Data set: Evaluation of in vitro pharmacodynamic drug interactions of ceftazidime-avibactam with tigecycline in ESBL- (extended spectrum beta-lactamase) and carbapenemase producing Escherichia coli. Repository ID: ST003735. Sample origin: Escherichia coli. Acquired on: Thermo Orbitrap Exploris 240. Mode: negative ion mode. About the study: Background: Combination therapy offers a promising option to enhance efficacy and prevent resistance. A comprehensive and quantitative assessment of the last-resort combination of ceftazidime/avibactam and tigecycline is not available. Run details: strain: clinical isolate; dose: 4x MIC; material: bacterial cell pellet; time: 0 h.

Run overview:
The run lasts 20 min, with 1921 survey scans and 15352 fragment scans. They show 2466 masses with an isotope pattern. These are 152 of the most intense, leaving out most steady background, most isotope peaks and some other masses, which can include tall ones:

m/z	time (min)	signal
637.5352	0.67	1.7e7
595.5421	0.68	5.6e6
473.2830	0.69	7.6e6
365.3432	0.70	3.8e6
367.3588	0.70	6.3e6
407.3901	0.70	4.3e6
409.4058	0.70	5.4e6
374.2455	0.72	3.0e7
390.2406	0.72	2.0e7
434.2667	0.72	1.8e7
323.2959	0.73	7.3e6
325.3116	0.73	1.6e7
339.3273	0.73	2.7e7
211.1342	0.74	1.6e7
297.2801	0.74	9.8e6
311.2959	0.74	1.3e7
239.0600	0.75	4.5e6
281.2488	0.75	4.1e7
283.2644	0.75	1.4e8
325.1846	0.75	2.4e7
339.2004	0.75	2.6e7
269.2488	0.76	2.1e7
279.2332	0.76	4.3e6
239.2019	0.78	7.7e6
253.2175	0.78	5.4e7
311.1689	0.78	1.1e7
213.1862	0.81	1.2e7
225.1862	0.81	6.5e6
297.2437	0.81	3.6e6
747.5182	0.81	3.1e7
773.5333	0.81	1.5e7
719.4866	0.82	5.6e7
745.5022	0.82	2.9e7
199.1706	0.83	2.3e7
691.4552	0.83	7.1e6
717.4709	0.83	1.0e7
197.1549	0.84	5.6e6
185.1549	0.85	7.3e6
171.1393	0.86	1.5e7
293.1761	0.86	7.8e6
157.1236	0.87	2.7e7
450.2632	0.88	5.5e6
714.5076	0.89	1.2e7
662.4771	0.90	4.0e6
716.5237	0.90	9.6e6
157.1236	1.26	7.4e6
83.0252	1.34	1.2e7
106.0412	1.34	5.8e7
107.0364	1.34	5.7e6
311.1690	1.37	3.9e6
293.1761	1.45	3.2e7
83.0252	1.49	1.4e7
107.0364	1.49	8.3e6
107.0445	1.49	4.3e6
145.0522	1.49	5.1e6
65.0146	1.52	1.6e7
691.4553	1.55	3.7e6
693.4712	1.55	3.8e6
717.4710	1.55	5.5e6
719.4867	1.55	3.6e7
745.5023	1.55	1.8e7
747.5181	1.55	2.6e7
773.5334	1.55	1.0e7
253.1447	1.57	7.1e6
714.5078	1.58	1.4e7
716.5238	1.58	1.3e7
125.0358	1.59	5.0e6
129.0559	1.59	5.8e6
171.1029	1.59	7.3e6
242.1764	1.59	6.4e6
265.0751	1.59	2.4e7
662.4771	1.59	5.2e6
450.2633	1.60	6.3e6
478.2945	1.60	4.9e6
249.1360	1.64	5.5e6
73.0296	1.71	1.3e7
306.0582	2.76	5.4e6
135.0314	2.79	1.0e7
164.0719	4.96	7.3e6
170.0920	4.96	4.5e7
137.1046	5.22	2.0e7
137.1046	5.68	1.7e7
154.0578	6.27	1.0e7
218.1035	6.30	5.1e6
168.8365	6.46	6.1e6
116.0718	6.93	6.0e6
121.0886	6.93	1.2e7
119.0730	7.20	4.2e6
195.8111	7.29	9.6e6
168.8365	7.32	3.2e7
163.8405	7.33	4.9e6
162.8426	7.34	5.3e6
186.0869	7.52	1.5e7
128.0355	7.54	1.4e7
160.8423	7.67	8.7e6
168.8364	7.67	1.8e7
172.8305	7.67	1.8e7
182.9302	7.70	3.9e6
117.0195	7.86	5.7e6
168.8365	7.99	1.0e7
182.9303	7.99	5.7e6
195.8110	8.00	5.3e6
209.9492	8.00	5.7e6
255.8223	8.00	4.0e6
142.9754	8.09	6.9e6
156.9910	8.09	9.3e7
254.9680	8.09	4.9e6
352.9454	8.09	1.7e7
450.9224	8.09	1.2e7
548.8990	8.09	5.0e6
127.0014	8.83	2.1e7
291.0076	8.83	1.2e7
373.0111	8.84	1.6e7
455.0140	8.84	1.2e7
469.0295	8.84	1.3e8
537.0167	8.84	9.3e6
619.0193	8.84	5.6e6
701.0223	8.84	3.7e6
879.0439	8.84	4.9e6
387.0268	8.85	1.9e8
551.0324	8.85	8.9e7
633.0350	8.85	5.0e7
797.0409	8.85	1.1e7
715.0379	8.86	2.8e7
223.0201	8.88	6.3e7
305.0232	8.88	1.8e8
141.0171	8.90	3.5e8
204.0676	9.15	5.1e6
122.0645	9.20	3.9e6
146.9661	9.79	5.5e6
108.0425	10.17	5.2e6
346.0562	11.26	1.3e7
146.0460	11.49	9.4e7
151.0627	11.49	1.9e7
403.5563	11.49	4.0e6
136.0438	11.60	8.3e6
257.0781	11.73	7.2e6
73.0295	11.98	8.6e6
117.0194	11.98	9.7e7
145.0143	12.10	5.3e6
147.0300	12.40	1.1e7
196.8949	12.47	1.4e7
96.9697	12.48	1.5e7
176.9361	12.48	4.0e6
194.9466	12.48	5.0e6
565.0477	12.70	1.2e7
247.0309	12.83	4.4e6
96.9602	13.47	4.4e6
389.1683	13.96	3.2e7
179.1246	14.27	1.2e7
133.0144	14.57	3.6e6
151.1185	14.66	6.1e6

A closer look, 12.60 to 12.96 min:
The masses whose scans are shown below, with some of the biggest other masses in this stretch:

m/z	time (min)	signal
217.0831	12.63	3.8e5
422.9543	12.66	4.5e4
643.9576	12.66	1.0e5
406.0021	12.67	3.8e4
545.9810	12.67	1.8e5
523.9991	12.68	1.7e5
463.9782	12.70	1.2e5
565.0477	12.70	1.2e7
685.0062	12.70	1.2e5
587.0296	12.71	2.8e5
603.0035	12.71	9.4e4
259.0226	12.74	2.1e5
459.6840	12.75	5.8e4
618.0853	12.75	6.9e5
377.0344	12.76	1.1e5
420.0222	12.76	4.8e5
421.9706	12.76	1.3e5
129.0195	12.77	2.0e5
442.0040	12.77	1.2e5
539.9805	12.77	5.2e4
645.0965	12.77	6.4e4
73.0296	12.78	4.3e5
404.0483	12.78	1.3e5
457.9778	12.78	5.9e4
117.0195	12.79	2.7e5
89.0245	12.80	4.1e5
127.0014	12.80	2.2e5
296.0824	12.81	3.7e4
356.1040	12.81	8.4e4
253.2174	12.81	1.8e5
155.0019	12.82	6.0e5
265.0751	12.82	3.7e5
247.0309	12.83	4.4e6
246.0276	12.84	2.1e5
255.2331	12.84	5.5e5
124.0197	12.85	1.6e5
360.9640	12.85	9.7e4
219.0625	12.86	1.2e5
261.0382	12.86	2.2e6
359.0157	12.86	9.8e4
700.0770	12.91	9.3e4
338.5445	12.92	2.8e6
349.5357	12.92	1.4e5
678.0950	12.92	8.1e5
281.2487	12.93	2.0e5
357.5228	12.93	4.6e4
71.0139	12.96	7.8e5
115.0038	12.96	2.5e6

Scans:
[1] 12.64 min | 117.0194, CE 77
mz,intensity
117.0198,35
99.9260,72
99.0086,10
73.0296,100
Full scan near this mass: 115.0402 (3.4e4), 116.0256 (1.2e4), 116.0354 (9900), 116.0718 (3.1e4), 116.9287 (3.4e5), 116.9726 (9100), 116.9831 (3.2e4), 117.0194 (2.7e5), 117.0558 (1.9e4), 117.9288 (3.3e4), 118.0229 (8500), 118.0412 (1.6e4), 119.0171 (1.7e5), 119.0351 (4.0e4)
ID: Tentatively Succinic acid, O=C(O)CCC(=O)O (C4H6O4, [M-H]-). (p = 0.60) The spectrum may be mixed.
Chance of each structure for C4H6O4 [M-H]-:
  Succinic acid, O=C(O)CCC(=O)O 0.60
  something else 0.40
Annotated peaks:
  117.0198 precursor
  99.0086 C4H3O3-
  73.0296 C3H5O2-

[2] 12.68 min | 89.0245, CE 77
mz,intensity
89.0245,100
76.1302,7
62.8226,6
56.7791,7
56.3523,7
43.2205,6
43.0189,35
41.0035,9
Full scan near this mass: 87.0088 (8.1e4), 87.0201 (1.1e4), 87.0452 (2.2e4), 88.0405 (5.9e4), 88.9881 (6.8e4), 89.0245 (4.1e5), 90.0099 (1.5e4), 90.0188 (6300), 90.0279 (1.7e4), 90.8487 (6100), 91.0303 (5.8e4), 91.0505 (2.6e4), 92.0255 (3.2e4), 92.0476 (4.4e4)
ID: Ion formula C3H5O3-; adduct and structure open. (p = 1.00).
Annotated peaks:
  89.0245 precursor
  43.0189 C2H3O-
  41.0035 C2HO-

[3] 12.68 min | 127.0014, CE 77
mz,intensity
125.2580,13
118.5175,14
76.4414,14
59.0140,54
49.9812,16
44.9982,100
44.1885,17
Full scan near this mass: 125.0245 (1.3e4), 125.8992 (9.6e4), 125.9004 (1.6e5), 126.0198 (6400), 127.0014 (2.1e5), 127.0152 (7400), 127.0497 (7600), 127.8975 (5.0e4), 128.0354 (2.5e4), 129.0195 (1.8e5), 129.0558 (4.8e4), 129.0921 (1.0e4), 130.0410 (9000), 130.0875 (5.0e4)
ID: Likely salt cluster ion: C3H4O4Na-. A better scan would help confirm this. (p = 0.94)

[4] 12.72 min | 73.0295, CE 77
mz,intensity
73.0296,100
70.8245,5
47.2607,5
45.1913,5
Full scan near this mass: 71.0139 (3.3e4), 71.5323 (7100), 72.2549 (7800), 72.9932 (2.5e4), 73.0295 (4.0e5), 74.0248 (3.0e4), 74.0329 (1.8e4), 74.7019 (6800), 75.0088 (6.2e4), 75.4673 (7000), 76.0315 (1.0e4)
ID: Tentative composition C3H5O2-. A better scan would help confirm this.

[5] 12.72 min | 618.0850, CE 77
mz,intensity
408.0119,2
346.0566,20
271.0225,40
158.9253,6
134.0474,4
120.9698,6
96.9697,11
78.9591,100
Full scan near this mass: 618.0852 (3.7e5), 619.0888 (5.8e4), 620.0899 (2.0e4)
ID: Likely ADP-glycero-manno-heptose, Nc1ncnc2c1ncn2C1OC(COP(=O)(O)OP(=O)(O)OC2OC(C(O)CO)C(O)C(O)C2O)C(O)C1O or a close isomer (C17H27N5O16P2, [M-H]-). (p = 0.78). Likely class: Purine nucleotides.
Annotated peaks:
  120.9698 C2H2O4P-
  96.9697 H2O4P-
  78.9591 O3P-

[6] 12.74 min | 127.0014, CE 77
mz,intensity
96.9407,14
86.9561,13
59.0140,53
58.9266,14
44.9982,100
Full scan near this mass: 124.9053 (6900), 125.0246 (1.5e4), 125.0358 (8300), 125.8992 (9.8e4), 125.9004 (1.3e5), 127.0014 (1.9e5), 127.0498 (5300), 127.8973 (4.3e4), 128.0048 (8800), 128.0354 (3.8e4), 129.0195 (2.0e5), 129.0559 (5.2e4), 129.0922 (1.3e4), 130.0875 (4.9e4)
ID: Likely salt cluster ion: C3H4O4Na-. (p = 0.97)

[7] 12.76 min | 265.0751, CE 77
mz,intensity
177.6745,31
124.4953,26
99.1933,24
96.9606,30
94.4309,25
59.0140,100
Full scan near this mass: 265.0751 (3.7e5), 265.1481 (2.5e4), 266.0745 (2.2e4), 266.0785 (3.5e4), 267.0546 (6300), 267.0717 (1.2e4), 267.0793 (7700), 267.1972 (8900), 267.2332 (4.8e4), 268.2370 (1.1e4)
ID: C10H17O6S-; most likely C10H18O6S as [M-H]-. No structure assigned. A better scan would help confirm this. (p = 0.74).
Annotated peaks:
  96.9606 HO4S-
  59.0140 C2H3O2-

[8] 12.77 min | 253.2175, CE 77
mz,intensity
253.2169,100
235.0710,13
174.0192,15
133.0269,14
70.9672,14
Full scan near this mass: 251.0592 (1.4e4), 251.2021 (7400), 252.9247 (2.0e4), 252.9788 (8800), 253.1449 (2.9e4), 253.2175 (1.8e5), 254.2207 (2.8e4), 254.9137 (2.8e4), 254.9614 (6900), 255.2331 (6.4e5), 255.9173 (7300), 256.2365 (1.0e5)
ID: Ion formula C16H29O2-; adduct and structure open.

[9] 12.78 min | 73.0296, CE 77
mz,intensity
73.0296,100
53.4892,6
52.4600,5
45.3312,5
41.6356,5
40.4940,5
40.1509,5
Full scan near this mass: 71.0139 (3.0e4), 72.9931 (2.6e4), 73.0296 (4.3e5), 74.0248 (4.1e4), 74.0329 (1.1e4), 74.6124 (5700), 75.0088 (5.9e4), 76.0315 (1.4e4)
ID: Ion formula C3H5O2-; adduct and structure open. A better scan would help confirm this.

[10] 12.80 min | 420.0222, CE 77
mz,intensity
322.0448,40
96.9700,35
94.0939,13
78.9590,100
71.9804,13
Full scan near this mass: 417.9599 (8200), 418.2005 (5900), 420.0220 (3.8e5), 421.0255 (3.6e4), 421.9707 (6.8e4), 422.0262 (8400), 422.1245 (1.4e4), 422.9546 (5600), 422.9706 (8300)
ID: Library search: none. Formula candidates: C9H16N3O12P2-, score 0.52. If right, neutral C9H17N3O12P2, [M-H]-. Assuming C9H16N3O12P2-: peaks explained: 322.0448 C9H13N3O8P-, 96.9700 H2O4P-, 78.9590 O3P-. Losses from the precursor: H3PO4 to 322.0448.

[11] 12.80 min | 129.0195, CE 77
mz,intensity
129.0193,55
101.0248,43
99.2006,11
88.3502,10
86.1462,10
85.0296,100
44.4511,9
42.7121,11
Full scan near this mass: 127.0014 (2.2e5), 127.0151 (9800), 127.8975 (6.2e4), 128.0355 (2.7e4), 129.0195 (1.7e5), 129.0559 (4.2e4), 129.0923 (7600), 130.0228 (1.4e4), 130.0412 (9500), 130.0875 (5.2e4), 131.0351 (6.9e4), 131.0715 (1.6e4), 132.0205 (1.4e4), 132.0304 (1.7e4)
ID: C5H5O4-; most likely C5H6O4 as [M-H]-. No structure assigned. (p = 0.97).
Chance of each structure for C5H6O4 [M-H]-:
  2,5-dioxopentanoic acid, O=CCCC(=O)C(=O)O 0.10
  Acetylpyruvic acid, CC(=O)CC(=O)C(=O)O 0.04
  something else 0.86
Annotated peaks:
  129.0193 precursor
  101.0248 C4H5O3-
  85.0296 C4H5O2-

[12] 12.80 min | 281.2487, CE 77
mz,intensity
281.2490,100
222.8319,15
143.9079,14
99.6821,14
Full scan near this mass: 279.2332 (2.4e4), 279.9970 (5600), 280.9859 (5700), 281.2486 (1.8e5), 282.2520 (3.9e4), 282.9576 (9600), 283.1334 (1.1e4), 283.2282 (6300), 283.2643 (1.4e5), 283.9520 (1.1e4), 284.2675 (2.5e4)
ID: Ion formula C18H33O2-; adduct and structure open. A better scan would help confirm this.

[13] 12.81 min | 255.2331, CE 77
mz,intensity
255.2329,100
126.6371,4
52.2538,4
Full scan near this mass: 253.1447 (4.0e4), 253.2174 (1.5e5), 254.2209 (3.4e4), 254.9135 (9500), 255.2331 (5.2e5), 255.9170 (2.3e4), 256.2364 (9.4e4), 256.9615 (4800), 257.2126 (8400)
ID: Ion formula C16H31O2-; adduct and structure open. A better scan would help confirm this.

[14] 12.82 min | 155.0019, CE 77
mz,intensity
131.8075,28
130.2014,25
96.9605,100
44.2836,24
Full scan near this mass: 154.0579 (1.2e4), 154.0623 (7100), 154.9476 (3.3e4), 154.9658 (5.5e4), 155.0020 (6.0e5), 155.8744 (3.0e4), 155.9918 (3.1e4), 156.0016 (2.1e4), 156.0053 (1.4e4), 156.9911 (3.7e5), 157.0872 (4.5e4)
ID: C3H7O5S-; most likely C3H8O5S as [M-H]-. No structure assigned. A better scan would help confirm this. (p = 0.80).
Annotated peaks:
  96.9605 HO4S-

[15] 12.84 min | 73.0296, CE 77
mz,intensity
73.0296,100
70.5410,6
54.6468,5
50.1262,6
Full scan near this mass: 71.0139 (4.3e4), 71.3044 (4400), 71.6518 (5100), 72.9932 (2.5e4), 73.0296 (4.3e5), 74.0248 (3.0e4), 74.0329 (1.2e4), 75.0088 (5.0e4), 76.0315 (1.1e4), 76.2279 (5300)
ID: Ion formula C3H5O2-; adduct and structure open. A better scan would help confirm this.

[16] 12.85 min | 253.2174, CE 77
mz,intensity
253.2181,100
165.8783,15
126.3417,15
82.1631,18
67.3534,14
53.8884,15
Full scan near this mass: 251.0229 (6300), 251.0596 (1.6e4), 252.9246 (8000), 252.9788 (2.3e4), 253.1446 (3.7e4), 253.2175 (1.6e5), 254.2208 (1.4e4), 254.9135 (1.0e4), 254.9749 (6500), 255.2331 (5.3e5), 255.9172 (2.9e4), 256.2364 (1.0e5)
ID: Ion formula C16H29O2-; adduct and structure open. A better scan would help confirm this.

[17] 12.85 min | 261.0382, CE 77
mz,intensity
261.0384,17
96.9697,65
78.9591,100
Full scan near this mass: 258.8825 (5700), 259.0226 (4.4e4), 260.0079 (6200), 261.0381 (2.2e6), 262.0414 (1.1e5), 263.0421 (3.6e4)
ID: [M-H]- of C6H15O9P, probably Sorbitol-6-phosphate, O=P(O)(O)OCC(O)C(O)C(O)C(O)CO. (p = 0.79).
Chance of each structure for C6H15O9P [M-H]-:
  Sorbitol-6-phosphate, O=P(O)(O)OCC(O)C(O)C(O)C(O)CO 0.79
  something else 0.21
Annotated peaks:
  261.0384 precursor
  96.9697 H2O4P- dihydrogen phosphate
  78.9591 O3P- metaphosphate

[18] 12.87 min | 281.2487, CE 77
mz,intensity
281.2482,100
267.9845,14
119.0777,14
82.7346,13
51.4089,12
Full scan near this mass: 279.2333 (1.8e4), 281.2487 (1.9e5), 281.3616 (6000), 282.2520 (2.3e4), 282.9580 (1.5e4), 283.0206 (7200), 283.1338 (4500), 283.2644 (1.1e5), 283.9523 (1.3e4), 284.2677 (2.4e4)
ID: Tentative composition C18H33O2-. A better scan would help confirm this.

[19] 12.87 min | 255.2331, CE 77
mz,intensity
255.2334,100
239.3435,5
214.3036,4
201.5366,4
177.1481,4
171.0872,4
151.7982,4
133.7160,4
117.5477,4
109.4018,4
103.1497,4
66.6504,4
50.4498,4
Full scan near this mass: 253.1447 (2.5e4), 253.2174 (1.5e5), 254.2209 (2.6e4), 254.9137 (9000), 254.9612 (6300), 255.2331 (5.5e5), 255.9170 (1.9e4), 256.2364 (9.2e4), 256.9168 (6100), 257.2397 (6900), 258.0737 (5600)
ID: Ion formula C16H31O2-; adduct and structure open. A better scan would help confirm this.

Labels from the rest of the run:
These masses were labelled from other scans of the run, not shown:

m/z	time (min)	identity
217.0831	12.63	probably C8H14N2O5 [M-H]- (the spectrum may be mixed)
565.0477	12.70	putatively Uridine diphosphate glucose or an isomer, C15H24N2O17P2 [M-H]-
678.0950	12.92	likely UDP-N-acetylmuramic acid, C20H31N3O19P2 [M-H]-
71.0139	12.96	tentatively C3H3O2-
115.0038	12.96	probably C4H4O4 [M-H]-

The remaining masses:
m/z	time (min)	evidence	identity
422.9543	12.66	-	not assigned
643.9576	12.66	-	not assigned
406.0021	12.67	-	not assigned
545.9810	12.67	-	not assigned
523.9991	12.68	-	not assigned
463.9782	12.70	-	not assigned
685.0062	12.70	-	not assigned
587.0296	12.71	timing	probably [M+Na-2H]- of the molecule that gives 565.0477 (putatively Uridine diphosphate glucose or an isomer)
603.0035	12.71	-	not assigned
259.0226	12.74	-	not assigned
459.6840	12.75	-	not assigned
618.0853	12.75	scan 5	likely ADP-glycero-manno-heptose or an isomer, C17H27N5O16P2 [M-H]-
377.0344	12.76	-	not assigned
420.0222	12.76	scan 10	not assigned
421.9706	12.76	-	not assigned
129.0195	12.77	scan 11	probably C5H6O4 [M-H]-
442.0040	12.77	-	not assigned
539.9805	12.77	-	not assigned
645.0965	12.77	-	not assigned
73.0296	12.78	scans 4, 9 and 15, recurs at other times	tentatively C3H5O2- (perhaps background, or a peak's tail)
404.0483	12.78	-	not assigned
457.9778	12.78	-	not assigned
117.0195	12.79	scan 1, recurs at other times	tentatively Succinic acid, C4H6O4 [M-H]- (the spectrum may be mixed) (perhaps background, or a peak's tail)
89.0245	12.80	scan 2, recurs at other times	C3H5O3- (perhaps background, or a peak's tail)
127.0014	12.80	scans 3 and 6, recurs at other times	probably a salt cluster ion (perhaps background, or a peak's tail)
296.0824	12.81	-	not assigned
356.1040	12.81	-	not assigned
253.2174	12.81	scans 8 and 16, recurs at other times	probably C16H29O2- (perhaps background, or a peak's tail)
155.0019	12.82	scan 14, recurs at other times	probably C3H8O5S [M-H]- (perhaps background, or a peak's tail)
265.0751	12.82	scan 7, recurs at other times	probably C10H18O6S [M-H]- (perhaps background, or a peak's tail)
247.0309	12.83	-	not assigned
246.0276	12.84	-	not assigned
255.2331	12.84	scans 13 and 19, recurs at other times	probably C16H31O2- (perhaps background, or a peak's tail)
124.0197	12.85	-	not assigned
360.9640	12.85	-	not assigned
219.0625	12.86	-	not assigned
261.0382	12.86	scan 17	likely Sorbitol-6-phosphate, C6H15O9P [M-H]-
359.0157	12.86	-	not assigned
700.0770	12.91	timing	probably [M+Na-2H]- of the molecule that gives 678.0950 (likely UDP-N-acetylmuramic acid)
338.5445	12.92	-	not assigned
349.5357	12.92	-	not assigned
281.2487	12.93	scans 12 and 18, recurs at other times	probably C18H33O2- (perhaps background, or a peak's tail)
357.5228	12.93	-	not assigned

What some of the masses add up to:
- At 12.70 min, 2 masses probably come from one molecule, putatively Uridine diphosphate glucose or an isomer (C15H24N2O17P2): 565.0477 [M-H]- and 587.0296 [M+Na-2H]-.
- At 12.92 min, 2 masses probably come from one molecule, likely UDP-N-acetylmuramic acid (C20H31N3O19P2): 678.0950 [M-H]- and 700.0770 [M+Na-2H]-.